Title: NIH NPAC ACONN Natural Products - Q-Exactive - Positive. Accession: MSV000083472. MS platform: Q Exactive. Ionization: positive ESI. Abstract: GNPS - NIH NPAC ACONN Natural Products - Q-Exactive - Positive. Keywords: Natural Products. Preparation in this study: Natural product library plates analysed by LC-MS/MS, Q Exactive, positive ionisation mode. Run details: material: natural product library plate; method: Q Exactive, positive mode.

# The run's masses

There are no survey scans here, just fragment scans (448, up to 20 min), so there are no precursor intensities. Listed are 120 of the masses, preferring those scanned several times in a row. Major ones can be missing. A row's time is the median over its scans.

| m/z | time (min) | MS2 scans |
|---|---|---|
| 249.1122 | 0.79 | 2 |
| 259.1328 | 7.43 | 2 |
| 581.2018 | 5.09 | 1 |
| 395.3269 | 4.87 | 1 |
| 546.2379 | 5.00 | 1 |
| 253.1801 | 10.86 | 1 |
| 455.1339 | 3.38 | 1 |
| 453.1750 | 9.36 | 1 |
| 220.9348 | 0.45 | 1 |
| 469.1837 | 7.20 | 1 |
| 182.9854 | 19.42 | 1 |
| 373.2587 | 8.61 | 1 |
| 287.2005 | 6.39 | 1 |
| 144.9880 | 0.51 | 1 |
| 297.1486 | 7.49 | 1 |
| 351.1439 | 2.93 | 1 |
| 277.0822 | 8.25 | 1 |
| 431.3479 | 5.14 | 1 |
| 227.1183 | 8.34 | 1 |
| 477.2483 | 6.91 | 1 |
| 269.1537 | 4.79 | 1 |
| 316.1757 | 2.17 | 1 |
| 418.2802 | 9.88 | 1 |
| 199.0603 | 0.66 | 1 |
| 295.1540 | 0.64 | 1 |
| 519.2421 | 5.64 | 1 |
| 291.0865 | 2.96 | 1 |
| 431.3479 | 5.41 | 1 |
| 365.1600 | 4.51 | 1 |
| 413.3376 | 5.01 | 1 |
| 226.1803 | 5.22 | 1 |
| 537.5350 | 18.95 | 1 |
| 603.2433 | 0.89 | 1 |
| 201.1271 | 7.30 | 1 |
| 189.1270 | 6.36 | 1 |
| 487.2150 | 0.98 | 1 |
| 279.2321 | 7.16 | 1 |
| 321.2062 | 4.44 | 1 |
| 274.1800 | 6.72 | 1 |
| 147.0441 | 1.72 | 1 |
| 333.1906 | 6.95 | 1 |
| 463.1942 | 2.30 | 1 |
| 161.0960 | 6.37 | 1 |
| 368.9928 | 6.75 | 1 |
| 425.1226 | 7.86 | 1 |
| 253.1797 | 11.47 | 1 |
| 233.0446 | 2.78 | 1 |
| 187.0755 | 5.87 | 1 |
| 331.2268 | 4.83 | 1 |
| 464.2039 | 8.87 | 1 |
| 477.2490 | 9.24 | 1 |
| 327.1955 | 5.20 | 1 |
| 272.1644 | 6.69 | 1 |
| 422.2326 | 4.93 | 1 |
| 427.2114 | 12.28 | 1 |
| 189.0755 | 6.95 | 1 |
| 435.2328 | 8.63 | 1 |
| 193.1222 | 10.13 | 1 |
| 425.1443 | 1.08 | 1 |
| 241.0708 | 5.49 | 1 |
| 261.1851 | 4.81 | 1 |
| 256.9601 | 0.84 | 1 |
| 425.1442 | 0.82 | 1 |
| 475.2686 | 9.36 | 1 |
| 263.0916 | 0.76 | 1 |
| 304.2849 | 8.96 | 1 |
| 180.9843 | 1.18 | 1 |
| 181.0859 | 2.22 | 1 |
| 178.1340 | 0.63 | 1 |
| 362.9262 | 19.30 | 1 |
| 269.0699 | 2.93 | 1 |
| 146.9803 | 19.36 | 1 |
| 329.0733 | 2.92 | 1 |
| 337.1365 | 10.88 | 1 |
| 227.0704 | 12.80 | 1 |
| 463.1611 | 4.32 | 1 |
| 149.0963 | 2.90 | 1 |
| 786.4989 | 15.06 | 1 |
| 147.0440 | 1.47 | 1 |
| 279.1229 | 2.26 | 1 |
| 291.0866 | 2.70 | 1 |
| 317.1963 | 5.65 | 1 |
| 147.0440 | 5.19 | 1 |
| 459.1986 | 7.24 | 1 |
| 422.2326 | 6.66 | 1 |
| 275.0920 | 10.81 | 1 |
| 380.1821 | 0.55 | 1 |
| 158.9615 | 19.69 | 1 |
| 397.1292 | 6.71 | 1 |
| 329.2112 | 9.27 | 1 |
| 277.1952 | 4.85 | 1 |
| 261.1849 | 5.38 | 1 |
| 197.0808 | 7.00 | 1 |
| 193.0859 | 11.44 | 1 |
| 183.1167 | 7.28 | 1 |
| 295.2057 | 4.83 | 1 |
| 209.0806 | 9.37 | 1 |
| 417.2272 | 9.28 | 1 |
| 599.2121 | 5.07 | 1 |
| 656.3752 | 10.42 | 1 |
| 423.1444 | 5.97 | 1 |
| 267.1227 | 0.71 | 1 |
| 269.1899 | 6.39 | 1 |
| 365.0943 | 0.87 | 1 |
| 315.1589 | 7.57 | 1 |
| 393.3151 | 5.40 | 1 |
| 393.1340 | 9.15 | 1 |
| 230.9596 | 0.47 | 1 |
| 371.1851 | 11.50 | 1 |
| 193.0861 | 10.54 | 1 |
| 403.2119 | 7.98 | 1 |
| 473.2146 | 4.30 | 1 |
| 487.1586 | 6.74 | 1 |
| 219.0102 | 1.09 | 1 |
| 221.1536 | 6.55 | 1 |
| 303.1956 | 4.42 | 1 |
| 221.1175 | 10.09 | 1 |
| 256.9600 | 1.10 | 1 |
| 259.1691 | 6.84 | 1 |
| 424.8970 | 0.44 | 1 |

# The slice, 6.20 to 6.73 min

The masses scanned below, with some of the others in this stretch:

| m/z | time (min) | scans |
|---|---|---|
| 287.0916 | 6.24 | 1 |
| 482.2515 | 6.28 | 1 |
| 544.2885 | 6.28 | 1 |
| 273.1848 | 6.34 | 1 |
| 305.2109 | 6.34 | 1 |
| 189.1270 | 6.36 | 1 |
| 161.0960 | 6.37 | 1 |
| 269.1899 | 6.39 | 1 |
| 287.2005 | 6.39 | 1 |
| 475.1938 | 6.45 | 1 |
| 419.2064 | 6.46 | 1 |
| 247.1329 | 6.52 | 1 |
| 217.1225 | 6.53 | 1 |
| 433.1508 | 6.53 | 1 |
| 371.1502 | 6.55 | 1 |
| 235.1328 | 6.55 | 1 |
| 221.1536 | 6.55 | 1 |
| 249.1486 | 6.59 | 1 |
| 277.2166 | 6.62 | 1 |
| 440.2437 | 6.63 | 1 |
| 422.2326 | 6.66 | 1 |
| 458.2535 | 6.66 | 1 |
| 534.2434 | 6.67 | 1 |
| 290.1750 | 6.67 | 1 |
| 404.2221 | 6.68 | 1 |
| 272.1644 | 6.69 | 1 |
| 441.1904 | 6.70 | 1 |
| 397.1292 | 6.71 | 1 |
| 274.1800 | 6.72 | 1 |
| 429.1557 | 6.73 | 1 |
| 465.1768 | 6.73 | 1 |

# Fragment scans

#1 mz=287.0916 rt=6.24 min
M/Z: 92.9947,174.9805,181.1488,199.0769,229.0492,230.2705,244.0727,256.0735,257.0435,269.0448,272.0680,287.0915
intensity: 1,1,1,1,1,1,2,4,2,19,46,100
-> C16H15O5+; most likely C16H14O5 as [M+H]+. No structure assigned.
Fragment ions:
  272.0680: C15H12O5+•
  287.0915: precursor

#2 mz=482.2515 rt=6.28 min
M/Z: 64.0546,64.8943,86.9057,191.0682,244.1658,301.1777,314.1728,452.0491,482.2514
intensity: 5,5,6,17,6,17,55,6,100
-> C26H37NNaO6+; most likely C26H37NO6 as [M+Na]+. No structure assigned.
Candidates for C26H37NO6 [M+Na]+, with the chance of each:
  8-desmethoxy-isomigrastatin, CC(=CC(C)C(=O)CCCC1CC(=O)NC(=O)C1)C1OC(=O)C=CCCC=CCC(O)C1C (0.12)
  CC1=CC(C)C(O)CC=CCCC=CC(=O)OC1C(C)C(=O)CCCC1CC(=O)NC(=O)C1 (0.04)
  not listed (0.84)
Fragment ions:
  191.0682: C9H12NaO3+
  301.1777: C17H26NaO3+ loss of C9H11NO3
  314.1728: C17H25NNaO3+ loss of C9H12O3
  482.2514: precursor

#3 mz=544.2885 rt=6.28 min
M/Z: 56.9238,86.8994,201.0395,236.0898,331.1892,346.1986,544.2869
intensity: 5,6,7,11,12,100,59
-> C28H43NNaO8+; most likely C28H43NO8 as [M+Na]+. No structure assigned.
Fragment ions:
  201.0395: C8H9O6+
  236.0898: C10H15NNaO4+
  331.1892: C18H28NaO4+
  346.1986: C18H29NNaO4+ loss of C10H14O4
  544.2869: precursor

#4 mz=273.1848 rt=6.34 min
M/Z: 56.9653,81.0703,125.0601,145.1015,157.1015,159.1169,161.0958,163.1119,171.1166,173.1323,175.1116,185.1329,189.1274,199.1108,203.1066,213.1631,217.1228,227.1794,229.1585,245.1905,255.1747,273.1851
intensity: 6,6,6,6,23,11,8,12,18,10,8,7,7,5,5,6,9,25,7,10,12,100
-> Ion formula C18H25O2+; adduct and structure open.
Fragment ions:
  81.0703: C6H9+ loss of C12H16O2
  125.0601: C7H9O2+ loss of C11H16
  145.1015: C11H13+ loss of C7H12O2
  157.1015: C12H13+ loss of C6H12O2
  159.1169: C12H15+ loss of C6H10O2
  161.0958: C11H13O+ loss of C7H12O
  163.1119: C11H15O+ loss of C7H10O
  171.1166: C13H15+ loss of C5H10O2
  173.1323: C13H17+ loss of C5H8O2
  175.1116: C12H15O+ loss of C6H10O
  185.1329: C14H17+ loss of C4H8O2
  189.1274: C13H17O+ loss of C5H8O
  199.1108: C14H15O+ loss of C4H10O
  203.1066: C13H15O2+ loss of C5H10
  213.1631: C16H21+ loss of C2H4O2
  217.1228: C14H17O2+ loss of C4H8
  227.1794: C17H23+ loss of CH2O2
  229.1585: C16H21O+ loss of C2H4O
  245.1905: C17H25O+ loss of CO
  255.1747: C18H23O+ loss of H2O
  273.1851: precursor

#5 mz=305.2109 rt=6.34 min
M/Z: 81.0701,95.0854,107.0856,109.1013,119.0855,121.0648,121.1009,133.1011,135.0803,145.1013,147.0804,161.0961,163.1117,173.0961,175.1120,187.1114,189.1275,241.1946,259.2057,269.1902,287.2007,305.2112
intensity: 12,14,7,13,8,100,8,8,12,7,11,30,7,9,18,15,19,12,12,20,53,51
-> Ion formula C19H29O3+; adduct and structure open.
Fragment ions:
  81.0701: C6H9+
  95.0854: C7H11+
  107.0856: C8H11+ loss of C11H18O3
  109.1013: C8H13+ loss of C11H16O3
  119.0855: C9H11+ loss of C10H18O3
  121.0648: C8H9O+ loss of C11H20O2
  121.1009: C9H13+ loss of C10H16O3
  133.1011: C10H13+ loss of C9H16O3
  135.0803: C9H11O+ loss of C10H18O2
  145.1013: C11H13+ loss of C8H16O3
  147.0804: C10H11O+ loss of C9H18O2
  161.0961: C11H13O+ loss of C8H16O2
  163.1117: C11H15O+ loss of C8H14O2
  173.0961: C12H13O+ loss of C7H16O2
  175.1120: C12H15O+ loss of C7H14O2
  187.1114: C13H15O+ loss of C6H14O2
  189.1275: C13H17O+ loss of C6H12O2
  241.1946: C18H25+ loss of CH2O2 + H2O
  259.2057: C18H27O+ loss of CH2O2
  269.1902: C19H25O+ loss of 2 H2O
  287.2007: C19H27O2+ loss of H2O
  305.2112: precursor

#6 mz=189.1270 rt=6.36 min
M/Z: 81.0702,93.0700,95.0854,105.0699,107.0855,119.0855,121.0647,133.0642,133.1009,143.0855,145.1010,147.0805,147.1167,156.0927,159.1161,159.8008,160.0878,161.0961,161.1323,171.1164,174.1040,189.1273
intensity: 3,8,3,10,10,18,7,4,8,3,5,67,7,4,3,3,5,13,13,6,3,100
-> Ion formula C13H17O+; adduct and structure open.
Fragment ions:
  81.0702: C6H9+ loss of C7H8O
  93.0700: C7H9+ loss of C6H8O
  95.0854: C7H11+ loss of C6H6O
  105.0699: C8H9+ loss of C5H8O
  107.0855: C8H11+ loss of C5H6O
  119.0855: C9H11+ loss of C4H6O
  121.0647: C8H9O+ loss of C5H8
  133.0642: C9H9O+ loss of C4H8
  133.1009: C10H13+ loss of C3H4O
  143.0855: C11H11+ loss of C2H6O
  145.1010: C11H13+ loss of C2H4O
  147.0805: C10H11O+ loss of C3H6
  147.1167: C11H15+ loss of C2H2O
  159.1161: C12H15+ loss of CH2O
  161.0961: C11H13O+ loss of C2H4
  161.1323: C12H17+ loss of CO
  171.1164: C13H15+ loss of H2O
  189.1273: precursor

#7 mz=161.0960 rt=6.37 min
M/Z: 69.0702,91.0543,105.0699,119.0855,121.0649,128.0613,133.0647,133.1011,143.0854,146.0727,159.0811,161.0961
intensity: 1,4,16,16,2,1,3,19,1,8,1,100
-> Ion formula C11H13O+; adduct and structure open.
Fragment ions:
  69.0702: C5H9+ loss of C6H4O
  91.0543: C7H7+ loss of C4H6O
  105.0699: C8H9+ loss of C3H4O
  119.0855: C9H11+ loss of C2H2O
  121.0649: C8H9O+ loss of C3H4
  133.0647: C9H9O+ loss of C2H4
  133.1011: C10H13+ loss of CO
  143.0854: C11H11+ loss of H2O
  146.0727: C10H10O+•
  161.0961: precursor

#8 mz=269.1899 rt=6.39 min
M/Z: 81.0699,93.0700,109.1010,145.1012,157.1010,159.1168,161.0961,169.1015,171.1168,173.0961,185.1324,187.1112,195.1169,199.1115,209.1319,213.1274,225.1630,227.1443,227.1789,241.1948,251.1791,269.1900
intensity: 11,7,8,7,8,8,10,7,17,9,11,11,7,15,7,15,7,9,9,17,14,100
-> Ion formula C19H25O+; adduct and structure open.
Fragment ions:
  81.0699: C6H9+ loss of C13H16O
  93.0700: C7H9+ loss of C12H16O
  109.1010: C8H13+ loss of C11H12O
  145.1012: C11H13+ loss of C8H12O
  157.1010: C12H13+ loss of C7H12O
  159.1168: C12H15+ loss of C7H10O
  161.0961: C11H13O+ loss of C8H12
  169.1015: C13H13+ loss of C6H12O
  171.1168: C13H15+ loss of C6H10O
  173.0961: C12H13O+ loss of C7H12
  185.1324: C14H17+ loss of C5H8O
  187.1112: C13H15O+ loss of C6H10
  195.1169: C15H15+ loss of C4H10O
  199.1115: C14H15O+ loss of C5H10
  209.1319: C16H17+ loss of C3H8O
  213.1274: C15H17O+ loss of C4H8
  225.1630: C17H21+ loss of C2H4O
  227.1789: C17H23+ loss of C2H2O
  241.1948: C18H25+ loss of CO
  251.1791: C19H23+ loss of H2O
  269.1900: precursor

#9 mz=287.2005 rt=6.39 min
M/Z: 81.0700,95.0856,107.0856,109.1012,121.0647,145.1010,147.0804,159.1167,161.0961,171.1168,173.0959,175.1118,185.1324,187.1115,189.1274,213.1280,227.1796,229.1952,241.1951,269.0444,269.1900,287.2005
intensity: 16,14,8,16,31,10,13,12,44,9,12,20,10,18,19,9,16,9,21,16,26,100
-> Ion formula C19H27O2+; adduct and structure open.
Fragment ions:
  81.0700: C6H9+
  95.0856: C7H11+ loss of C12H16O2
  107.0856: C8H11+ loss of C11H16O2
  109.1012: C8H13+ loss of C11H14O2
  121.0647: C8H9O+ loss of C11H18O
  145.1010: C11H13+ loss of C8H14O2
  147.0804: C10H11O+ loss of C9H16O
  159.1167: C12H15+ loss of C7H12O2
  161.0961: C11H13O+ loss of C8H14O
  171.1168: C13H15+ loss of C6H12O2
  173.0959: C12H13O+ loss of C7H14O
  175.1118: C12H15O+ loss of C7H12O
  185.1324: C14H17+ loss of C5H10O2
  187.1115: C13H15O+ loss of C6H12O
  189.1274: C13H17O+ loss of C6H10O
  213.1280: C15H17O+ loss of C4H10O
  227.1796: C17H23+ loss of C2H4O2
  229.1952: C17H25+ loss of C2H2O2
  241.1951: C18H25+ loss of CH2O2
  269.1900: C19H25O+ loss of H2O
  287.2005: precursor

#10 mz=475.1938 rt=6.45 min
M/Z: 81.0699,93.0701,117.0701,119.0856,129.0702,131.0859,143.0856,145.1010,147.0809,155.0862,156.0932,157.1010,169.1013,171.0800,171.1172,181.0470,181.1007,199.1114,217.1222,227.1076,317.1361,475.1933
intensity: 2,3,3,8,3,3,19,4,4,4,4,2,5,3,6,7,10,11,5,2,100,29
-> C23H32NaO9+; most likely C23H32O9 as [M+Na]+. No structure assigned. Class: Prenol lipids.
Fragment ions:
  119.0856: C9H11+
  143.0856: C11H11+
  169.1013: C13H13+
  171.1172: C13H15+
  181.0470: C7H10NaO4+
  181.1007: C14H13+
  199.1114: C14H15O+
  217.1222: C14H17O2+
  317.1361: C16H22NaO5+ loss of C7H10O4
  475.1933: precursor

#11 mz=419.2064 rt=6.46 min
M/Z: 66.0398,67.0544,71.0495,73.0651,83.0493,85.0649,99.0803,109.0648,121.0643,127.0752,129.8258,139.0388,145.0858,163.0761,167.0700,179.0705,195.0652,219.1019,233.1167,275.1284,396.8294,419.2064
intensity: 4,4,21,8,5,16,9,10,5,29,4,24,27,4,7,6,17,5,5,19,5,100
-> C23H31O7+; most likely C23H30O7 as [M+H]+. No structure assigned.
Candidates for C23H30O7 [M+H]+, with the chance of each:
  10Z-isocitreoviridinol, COc1cc(=O)oc(C=CC=CC=CC2(C)OC3(C)C(C)OC(C)(C2O)C3O)c1C (0.12)
  COc1cc(=O)oc(C=CC=CC=CC(C)(O)C2OC3(C)C(C)OC2(C)C3O)c1C (0.04)
  not listed (0.84)
Fragment ions:
  67.0544: C5H7+
  71.0495: C4H7O+
  73.0651: C4H9O+
  83.0493: C5H7O+
  85.0649: C5H9O+
  99.0803: C6H11O+
  109.0648: C7H9O+
  121.0643: C8H9O+
  127.0752: C7H11O2+
  139.0388: C7H7O3+
  145.0858: C7H13O3+
  163.0761: C10H11O2+
  167.0700: C9H11O3+
  179.0705: C10H11O3+
  195.0652: C10H11O4+
  219.1019: C13H15O3+
  233.1167: C14H17O3+ loss of C9H14O4
  275.1284: C16H19O4+ loss of C7H12O3
  419.2064: precursor

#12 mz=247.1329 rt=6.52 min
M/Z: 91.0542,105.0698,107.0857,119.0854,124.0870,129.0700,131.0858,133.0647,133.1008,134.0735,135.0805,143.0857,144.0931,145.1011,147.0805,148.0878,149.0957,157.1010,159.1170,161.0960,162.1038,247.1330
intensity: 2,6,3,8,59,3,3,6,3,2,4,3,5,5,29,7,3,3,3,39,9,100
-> C15H19O3+; most likely C15H18O3 as [M+H]+. No structure assigned.
Candidates for C15H18O3 [M+H]+, with the chance of each:
  Leucodin, CC1=CC(=O)C2=C(C)CCC3C(C)C(=O)OC3C12 (0.06)
  C=C1C(=O)OC2CC(C)C3CC(=O)C(C)=C3CC12 (0.04)
  not listed (0.90)
Fragment ions:
  105.0698: C8H9+ loss of C7H10O3
  107.0857: C8H11+ loss of C7H8O3
  119.0854: C9H11+ loss of C6H8O3
  129.0700: C10H9+ loss of C5H10O3
  131.0858: C10H11+ loss of C5H8O3
  133.0647: C9H9O+ loss of C6H10O2
  133.1008: C10H13+ loss of C5H6O3
  135.0805: C9H11O+ loss of C6H8O2
  143.0857: C11H11+ loss of C4H8O3
  145.1011: C11H13+ loss of C4H6O3
  147.0805: C10H11O+ loss of C5H8O2
  148.0878: C10H12O+•
  149.0957: C10H13O+ loss of C5H6O2
  157.1010: C12H13+ loss of C3H6O3
  159.1170: C12H15+ loss of C3H4O3
  161.0960: C11H13O+ loss of C4H6O2
  162.1038: C11H14O+•
  247.1330: precursor

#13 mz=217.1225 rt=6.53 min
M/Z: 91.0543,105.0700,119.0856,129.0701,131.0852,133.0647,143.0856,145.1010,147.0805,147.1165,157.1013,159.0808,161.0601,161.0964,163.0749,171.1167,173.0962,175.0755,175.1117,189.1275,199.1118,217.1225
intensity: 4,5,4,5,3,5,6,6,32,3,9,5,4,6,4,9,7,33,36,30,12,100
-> Ion formula C14H17O2+; adduct and structure open.
Fragment ions:
  91.0543: C7H7+ loss of C7H10O2
  105.0700: C8H9+ loss of C6H8O2
  119.0856: C9H11+ loss of C5H6O2
  129.0701: C10H9+ loss of C4H8O2
  131.0852: C10H11+ loss of C4H6O2
  133.0647: C9H9O+ loss of C5H8O
  143.0856: C11H11+ loss of C3H6O2
  145.1010: C11H13+ loss of C3H4O2
  147.0805: C10H11O+ loss of C4H6O
  147.1165: C11H15+ loss of C3H2O2
  157.1013: C12H13+ loss of C2H4O2
  159.0808: C11H11O+ loss of C3H6O
  161.0601: C10H9O2+ loss of C4H8
  161.0964: C11H13O+ loss of C3H4O
  163.0749: C10H11O2+ loss of C4H6
  171.1167: C13H15+ loss of CH2O2
  173.0962: C12H13O+ loss of C2H4O
  175.0755: C11H11O2+ loss of C3H6
  175.1117: C12H15O+ loss of C2H2O
  189.1275: C13H17O+ loss of CO
  199.1118: C14H15O+ loss of H2O
  217.1225: precursor

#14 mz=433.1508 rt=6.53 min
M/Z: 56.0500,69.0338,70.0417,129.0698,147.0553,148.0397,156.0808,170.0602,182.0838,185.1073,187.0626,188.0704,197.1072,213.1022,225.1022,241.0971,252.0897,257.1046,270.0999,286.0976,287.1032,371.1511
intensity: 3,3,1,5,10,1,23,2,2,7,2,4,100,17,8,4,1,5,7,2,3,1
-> C23H21N4O5+; most likely C23H20N4O5 as [M+H]+. No structure assigned. Class: Carboxylic acids and derivatives.
Fragment ions:
  129.0698: C10H9+
  147.0553: C8H7N2O+
  156.0808: C11H10N+
  185.1073: C12H13N2+
  197.1072: C13H13N2+
  213.1022: C13H13N2O+
  225.1022: C14H13N2O+
  241.0971: C14H13N2O2+ loss of C9H8N2O3

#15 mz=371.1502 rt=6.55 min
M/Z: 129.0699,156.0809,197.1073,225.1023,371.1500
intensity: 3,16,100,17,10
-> Ion formula C22H19N4O2+; adduct and structure open.
Fragment ions:
  156.0809: C11H10N+
  197.1073: C13H13N2+ loss of C9H6N2O2
  225.1023: C14H13N2O+ loss of C8H6N2O
  371.1500: precursor

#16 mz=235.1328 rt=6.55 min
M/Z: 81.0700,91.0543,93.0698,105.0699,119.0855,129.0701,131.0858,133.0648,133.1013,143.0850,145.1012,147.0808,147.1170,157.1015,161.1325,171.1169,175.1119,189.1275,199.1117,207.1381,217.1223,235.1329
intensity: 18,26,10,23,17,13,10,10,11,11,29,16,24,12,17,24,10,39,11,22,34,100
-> Ion formula C14H19O3+; adduct and structure open.
Fragment ions:
  81.0700: C6H9+ loss of C8H10O3
  91.0543: C7H7+ loss of C7H12O3
  93.0698: C7H9+ loss of C7H10O3
  105.0699: C8H9+ loss of C6H10O3
  119.0855: C9H11+ loss of C5H8O3
  129.0701: C10H9+ loss of C4H10O3
  131.0858: C10H11+ loss of C4H8O3
  133.0648: C9H9O+ loss of C5H10O2
  133.1013: C10H13+ loss of C4H6O3
  143.0850: C11H11+ loss of C3H8O3
  145.1012: C11H13+ loss of C3H6O3
  147.0808: C10H11O+ loss of C4H8O2
  147.1170: C11H15+ loss of C3H4O3
  157.1015: C12H13+ loss of C2H6O3
  161.1325: C12H17+ loss of C2H2O3
  171.1169: C13H15+ loss of CH2O2 + H2O
  175.1119: C12H15O+ loss of C2H4O2
  189.1275: C13H17O+ loss of CH2O2
  199.1117: C14H15O+ loss of 2 H2O
  207.1381: C13H19O2+ loss of CO
  217.1223: C14H17O2+ loss of H2O
  235.1329: precursor

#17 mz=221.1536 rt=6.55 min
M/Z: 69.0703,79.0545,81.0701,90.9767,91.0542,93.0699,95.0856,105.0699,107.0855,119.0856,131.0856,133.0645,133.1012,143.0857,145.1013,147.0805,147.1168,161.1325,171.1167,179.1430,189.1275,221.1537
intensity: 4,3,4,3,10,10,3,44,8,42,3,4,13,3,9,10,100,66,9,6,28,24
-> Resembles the [M+H-H2O]+ spectrum of Methyl dihydrojasmonate, cis-(+)- (CCCCCC1C(=O)CCC1CC(=O)OC, m/z 209.1536); the precursor differs by +C. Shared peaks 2, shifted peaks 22. Ion formula C14H21O2+.
Fragment ions:
  69.0703: C5H9+ loss of C9H12O2
  79.0545: C6H7+ loss of C8H14O2
  81.0701: C6H9+ loss of C8H12O2
  91.0542: C7H7+ loss of C7H14O2
  93.0699: C7H9+ loss of C7H12O2
  95.0856: C7H11+ loss of C7H10O2
  105.0699: C8H9+ loss of C6H12O2
  107.0855: C8H11+ loss of C6H10O2
  119.0856: C9H11+ loss of C5H10O2
  131.0856: C10H11+ loss of C4H10O2
  133.0645: C9H9O+ loss of C5H12O
  133.1012: C10H13+ loss of C4H8O2
  143.0857: C11H11+
  145.1013: C11H13+ loss of C3H8O2
  147.0805: C10H11O+ loss of C4H10O
  147.1168: C11H15+ loss of C3H6O2
  161.1325: C12H17+ loss of C2H4O2
  171.1167: C13H15+
  179.1430: C12H19O+ loss of C2H2O
  189.1275: C13H17O+ loss of CH4O
  221.1537: precursor

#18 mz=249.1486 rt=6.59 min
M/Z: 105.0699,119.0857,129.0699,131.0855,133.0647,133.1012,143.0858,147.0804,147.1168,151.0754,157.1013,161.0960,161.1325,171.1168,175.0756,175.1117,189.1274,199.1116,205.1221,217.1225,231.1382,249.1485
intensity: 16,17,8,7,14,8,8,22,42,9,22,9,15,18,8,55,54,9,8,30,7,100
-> Ion formula C15H21O3+; adduct and structure open.
Fragment ions:
  105.0699: C8H9+ loss of C7H12O3
  119.0857: C9H11+ loss of C6H10O3
  129.0699: C10H9+ loss of C5H12O3
  131.0855: C10H11+ loss of C5H10O3
  133.0647: C9H9O+ loss of C6H12O2
  133.1012: C10H13+ loss of C5H8O3
  143.0858: C11H11+ loss of C4H10O3
  147.0804: C10H11O+ loss of C5H10O2
  147.1168: C11H15+ loss of C4H6O3
  151.0754: C9H11O2+ loss of C6H10O
  157.1013: C12H13+ loss of C3H8O3
  161.0960: C11H13O+ loss of C4H8O2
  161.1325: C12H17+ loss of C3H4O3
  171.1168: C13H15+ loss of C2H6O3
  175.0756: C11H11O2+ loss of C4H10O
  175.1117: C12H15O+ loss of C3H6O2
  189.1274: C13H17O+ loss of C2H4O2
  199.1116: C14H15O+
  205.1221: C13H17O2+ loss of C2H4O
  217.1225: C14H17O2+ loss of CH4O
  231.1382: C15H19O2+ loss of H2O
  249.1485: precursor

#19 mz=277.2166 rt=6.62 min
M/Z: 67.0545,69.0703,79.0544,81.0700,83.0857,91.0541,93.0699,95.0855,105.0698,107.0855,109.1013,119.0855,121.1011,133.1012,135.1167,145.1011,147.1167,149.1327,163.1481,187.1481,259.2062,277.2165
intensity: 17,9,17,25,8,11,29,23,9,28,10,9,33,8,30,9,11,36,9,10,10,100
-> Ion formula C18H29O2+; adduct and structure open.
Fragment ions:
  67.0545: C5H7+
  69.0703: C5H9+
  79.0544: C6H7+ loss of C12H22O2
  81.0700: C6H9+ loss of C12H20O2
  83.0857: C6H11+ loss of C12H18O2
  91.0541: C7H7+ loss of C11H22O2
  93.0699: C7H9+ loss of C11H20O2
  95.0855: C7H11+ loss of C11H18O2
  105.0698: C8H9+ loss of C10H20O2
  107.0855: C8H11+ loss of C10H18O2
  109.1013: C8H13+ loss of C10H16O2
  119.0855: C9H11+ loss of C9H18O2
  121.1011: C9H13+ loss of C9H16O2
  133.1012: C10H13+ loss of C8H16O2
  135.1167: C10H15+ loss of C8H14O2
  145.1011: C11H13+ loss of C7H16O2
  147.1167: C11H15+ loss of C7H14O2
  149.1327: C11H17+ loss of C7H12O2
  163.1481: C12H19+ loss of C6H10O2
  187.1481: C14H19+ loss of C4H10O2
  259.2062: C18H27O+ loss of H2O
  277.2165: precursor

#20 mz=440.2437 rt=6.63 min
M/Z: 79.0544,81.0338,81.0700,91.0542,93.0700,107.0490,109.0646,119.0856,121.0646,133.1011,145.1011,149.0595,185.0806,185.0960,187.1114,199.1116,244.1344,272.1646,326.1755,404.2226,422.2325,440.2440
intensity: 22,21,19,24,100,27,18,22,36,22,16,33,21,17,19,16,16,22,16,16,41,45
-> Ion formula C26H34NO5+; adduct and structure open.
Fragment ions:
  79.0544: C6H7+
  81.0338: C5H5O+
  81.0700: C6H9+
  91.0542: C7H7+
  93.0700: C7H9+
  107.0490: C7H7O+
  109.0646: C7H9O+
  119.0856: C9H11+
  121.0646: C8H9O+
  133.1011: C10H13+
  145.1011: C11H13+
  149.0595: C9H9O2+
  185.0806: C9H13O4+
  185.0960: C13H13O+
  187.1114: C13H15O+
  199.1116: C14H15O+
  272.1646: C17H22NO2+ loss of C9H12O3
  326.1755: C20H24NO3+ loss of C6H10O2
  404.2226: C26H30NO3+ loss of 2 H2O
  422.2325: C26H32NO4+ loss of H2O
  440.2440: precursor

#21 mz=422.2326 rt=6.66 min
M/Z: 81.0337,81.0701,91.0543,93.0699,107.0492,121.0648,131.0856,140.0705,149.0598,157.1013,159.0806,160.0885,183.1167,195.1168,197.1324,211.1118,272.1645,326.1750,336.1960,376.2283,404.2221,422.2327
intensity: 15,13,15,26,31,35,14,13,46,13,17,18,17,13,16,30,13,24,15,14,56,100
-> Ion formula C26H32NO4+; adduct and structure open.
Fragment ions:
  81.0337: C5H5O+
  81.0701: C6H9+
  91.0543: C7H7+
  93.0699: C7H9+
  107.0492: C7H7O+
  121.0648: C8H9O+
  131.0856: C10H11+
  140.0705: C7H10NO2+
  149.0598: C9H9O2+
  157.1013: C12H13+
  159.0806: C11H11O+
  160.0885: C11H12O+•
  183.1167: C14H15+
  195.1168: C15H15+
  197.1324: C15H17+
  211.1118: C15H15O+
  272.1645: C17H22NO2+ loss of C9H10O2
  326.1750: C20H24NO3+ loss of C6H8O
  336.1960: C22H26NO2+ loss of C4H6O2
  376.2283: C25H30NO2+ loss of CH2O2
  404.2221: C26H30NO3+ loss of H2O
  422.2327: precursor

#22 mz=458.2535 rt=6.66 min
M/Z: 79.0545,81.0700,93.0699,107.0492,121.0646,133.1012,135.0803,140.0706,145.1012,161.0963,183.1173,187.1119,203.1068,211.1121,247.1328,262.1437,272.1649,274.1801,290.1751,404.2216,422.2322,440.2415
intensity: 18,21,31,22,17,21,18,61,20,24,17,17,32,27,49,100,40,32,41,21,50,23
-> Ion formula C26H36NO6+; adduct and structure open.
Fragment ions:
  79.0545: C6H7+
  81.0700: C6H9+
  93.0699: C7H9+
  107.0492: C7H7O+
  121.0646: C8H9O+
  133.1012: C10H13+
  135.0803: C9H11O+
  140.0706: C7H10NO2+
  145.1012: C11H13+
  161.0963: C11H13O+
  183.1173: C14H15+
  187.1119: C13H15O+
  203.1068: C13H15O2+
  211.1121: C15H15O+
  247.1328: C15H19O3+
  262.1437: C15H20NO3+ loss of C11H16O3
  272.1649: C17H22NO2+ loss of C9H14O4
  274.1801: C17H24NO2+ loss of C9H12O4
  290.1751: C17H24NO3+ loss of C9H12O3
  404.2216: C26H30NO3+ loss of 3 H2O
  422.2322: C26H32NO4+ loss of 2 H2O

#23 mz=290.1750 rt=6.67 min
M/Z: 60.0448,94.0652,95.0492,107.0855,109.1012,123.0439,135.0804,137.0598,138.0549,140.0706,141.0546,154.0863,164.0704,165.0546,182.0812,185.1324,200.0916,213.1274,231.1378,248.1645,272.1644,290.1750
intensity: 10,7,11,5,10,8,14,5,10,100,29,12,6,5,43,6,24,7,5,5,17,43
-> Ion formula C17H24NO3+; adduct and structure open.
Fragment ions:
  60.0448: C2H6NO+
  94.0652: C6H8N+ loss of C11H16O3
  95.0492: C6H7O+ loss of C11H17NO2
  107.0855: C8H11+ loss of C9H13NO3
  109.1012: C8H13+ loss of C9H11NO3
  123.0439: C7H7O2+ loss of C10H17NO
  135.0804: C9H11O+ loss of C8H13NO2
  137.0598: C8H9O2+ loss of C9H15NO
  138.0549: C7H8NO2+ loss of C10H16O
  140.0706: C7H10NO2+ loss of C10H14O
  141.0546: C7H9O3+ loss of C10H15N
  154.0863: C8H12NO2+ loss of C9H12O
  164.0704: C9H10NO2+ loss of C8H14O
  165.0546: C9H9O3+ loss of C8H15N
  182.0812: C9H12NO3+ loss of C8H12
  185.1324: C14H17+ loss of C3H7NO3
  213.1274: C15H17O+ loss of C2H7NO2
  231.1378: C15H19O2+ loss of C2H5NO
  248.1645: C15H22NO2+ loss of C2H2O
  272.1644: C17H22NO2+ loss of H2O
  290.1750: precursor

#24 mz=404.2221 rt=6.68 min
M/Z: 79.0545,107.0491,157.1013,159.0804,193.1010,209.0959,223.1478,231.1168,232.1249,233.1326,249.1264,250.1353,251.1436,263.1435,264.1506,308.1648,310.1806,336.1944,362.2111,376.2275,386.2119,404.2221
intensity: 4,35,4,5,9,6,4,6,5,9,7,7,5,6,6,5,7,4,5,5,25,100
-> Tentative composition C26H30NO3+.
Fragment ions:
  79.0545: C6H7+
  107.0491: C7H7O+
  157.1013: C12H13+
  159.0804: C11H11O+
  193.1010: C15H13+
  209.0959: C15H13O+ loss of C11H17NO2
  223.1478: C17H19+ loss of C9H11NO3
  231.1168: C18H15+ loss of C8H15NO3
  232.1249: C18H16+•
  233.1326: C18H17+ loss of C8H13NO3
  250.1353: C18H18O+•
  251.1436: C18H19O+ loss of C8H11NO2
  263.1435: C19H19O+ loss of C7H11NO2
  264.1506: C19H20O+•
  308.1648: C20H22NO2+ loss of C6H8O
  310.1806: C20H24NO2+ loss of C6H6O
  362.2111: C24H28NO2+ loss of C2H2O
  376.2275: C25H30NO2+ loss of CO
  386.2119: C26H28NO2+ loss of H2O
  404.2221: precursor

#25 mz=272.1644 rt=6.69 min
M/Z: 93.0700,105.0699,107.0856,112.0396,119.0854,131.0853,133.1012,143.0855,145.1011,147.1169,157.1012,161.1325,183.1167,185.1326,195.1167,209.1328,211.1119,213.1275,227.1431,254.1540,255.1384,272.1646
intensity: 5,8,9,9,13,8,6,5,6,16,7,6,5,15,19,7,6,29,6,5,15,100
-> Ion formula C17H22NO2+; adduct and structure open.
Fragment ions:
  93.0700: C7H9+ loss of C10H13NO2
  105.0699: C8H9+ loss of C9H13NO2
  107.0856: C8H11+ loss of C9H11NO2
  112.0396: C5H6NO2+ loss of C12H16
  119.0854: C9H11+ loss of C8H11NO2
  131.0853: C10H11+ loss of C7H11NO2
  133.1012: C10H13+ loss of C7H9NO2
  143.0855: C11H11+ loss of C6H11NO2
  145.1011: C11H13+ loss of C6H9NO2
  147.1169: C11H15+ loss of C6H7NO2
  157.1012: C12H13+ loss of C5H9NO2
  161.1325: C12H17+ loss of C5H5NO2
  183.1167: C14H15+ loss of C3H7NO2
  185.1326: C14H17+ loss of C3H5NO2
  195.1167: C15H15+ loss of C2H7NO2
  209.1328: C16H17+ loss of CH5NO2
  211.1119: C15H15O+ loss of C2H7NO
  213.1275: C15H17O+ loss of C2H5NO
  227.1431: C16H19O+ loss of CH3NO
  254.1540: C17H20NO+ loss of H2O
  255.1384: C17H19O2+ loss of NH3
  272.1646: precursor

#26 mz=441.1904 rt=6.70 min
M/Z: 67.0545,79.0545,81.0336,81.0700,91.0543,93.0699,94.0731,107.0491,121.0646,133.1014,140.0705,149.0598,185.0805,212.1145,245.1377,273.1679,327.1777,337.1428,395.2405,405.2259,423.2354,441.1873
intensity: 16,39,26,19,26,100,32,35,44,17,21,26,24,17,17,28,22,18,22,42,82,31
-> Tentative composition C25H29O7+.
Fragment ions:
  67.0545: C5H7+
  79.0545: C6H7+
  81.0336: C5H5O+
  81.0700: C6H9+
  91.0543: C7H7+
  93.0699: C7H9+
  107.0491: C7H7O+
  121.0646: C8H9O+
  133.1014: C10H13+
  149.0598: C9H9O2+
  185.0805: C9H13O4+
  245.1377: C12H21O5+ loss of C13H8O2
  337.1428: C21H21O4+ loss of C4H8O3
  441.1873: precursor

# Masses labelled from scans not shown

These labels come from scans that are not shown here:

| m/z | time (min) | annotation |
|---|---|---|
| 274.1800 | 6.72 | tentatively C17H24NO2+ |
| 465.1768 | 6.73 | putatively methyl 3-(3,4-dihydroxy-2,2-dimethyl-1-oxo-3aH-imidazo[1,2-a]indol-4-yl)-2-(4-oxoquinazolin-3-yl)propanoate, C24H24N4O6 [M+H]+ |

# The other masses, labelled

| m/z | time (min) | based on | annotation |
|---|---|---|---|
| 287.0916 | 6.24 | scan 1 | probably C16H14O5 [M+H]+ |
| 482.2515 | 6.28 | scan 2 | probably C26H37NO6 [M+Na]+ |
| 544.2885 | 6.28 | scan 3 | probably C28H43NO8 [M+Na]+ |
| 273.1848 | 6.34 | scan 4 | C18H25O2+ |
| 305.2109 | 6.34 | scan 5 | C19H29O3+ |
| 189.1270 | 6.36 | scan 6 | C13H17O+ |
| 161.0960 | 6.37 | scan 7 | C11H13O+ |
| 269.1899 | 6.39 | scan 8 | C19H25O+ |
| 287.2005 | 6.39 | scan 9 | C19H27O2+ |
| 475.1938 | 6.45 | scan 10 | probably C23H32O9 [M+Na]+ |
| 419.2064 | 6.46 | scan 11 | probably C23H30O7 [M+H]+ |
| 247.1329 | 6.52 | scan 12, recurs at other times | probably C15H18O3 [M+H]+ (perhaps background, or a peak's tail) |
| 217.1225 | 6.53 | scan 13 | C14H17O2+ |
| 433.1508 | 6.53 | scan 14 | probably C23H20N4O5 [M+H]+ |
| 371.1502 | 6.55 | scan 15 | C22H19N4O2+ |
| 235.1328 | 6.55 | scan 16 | C14H19O3+ |
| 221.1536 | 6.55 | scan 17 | C14H21O2+ |
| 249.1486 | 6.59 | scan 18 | C15H21O3+ |
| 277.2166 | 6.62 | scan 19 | C18H29O2+ |
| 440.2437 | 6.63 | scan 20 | C26H34NO5+ |
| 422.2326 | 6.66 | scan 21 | C26H32NO4+ |
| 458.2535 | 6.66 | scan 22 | C26H36NO6+ |
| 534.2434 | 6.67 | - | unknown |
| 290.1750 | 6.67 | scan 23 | C17H24NO3+ |
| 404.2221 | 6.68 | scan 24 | tentatively C26H30NO3+ |
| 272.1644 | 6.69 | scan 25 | C17H22NO2+ |
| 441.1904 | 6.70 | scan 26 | tentatively C25H29O7+ |
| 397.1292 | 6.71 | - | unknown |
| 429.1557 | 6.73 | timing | probably [M+H-2H2O]+ of the molecule that gives 465.1768 (C24H24N4O6) |

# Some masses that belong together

- At 6.73 min, 2 masses probably come from one molecule, putatively methyl 3-(3,4-dihydroxy-2,2-dimethyl-1-oxo-3aH-imidazo[1,2-a]indol-4-yl)-2-(4-oxoquinazolin-3-yl)propanoate (C24H24N4O6): 465.1768 [M+H]+ and 429.1557 [M+H-2H2O]+.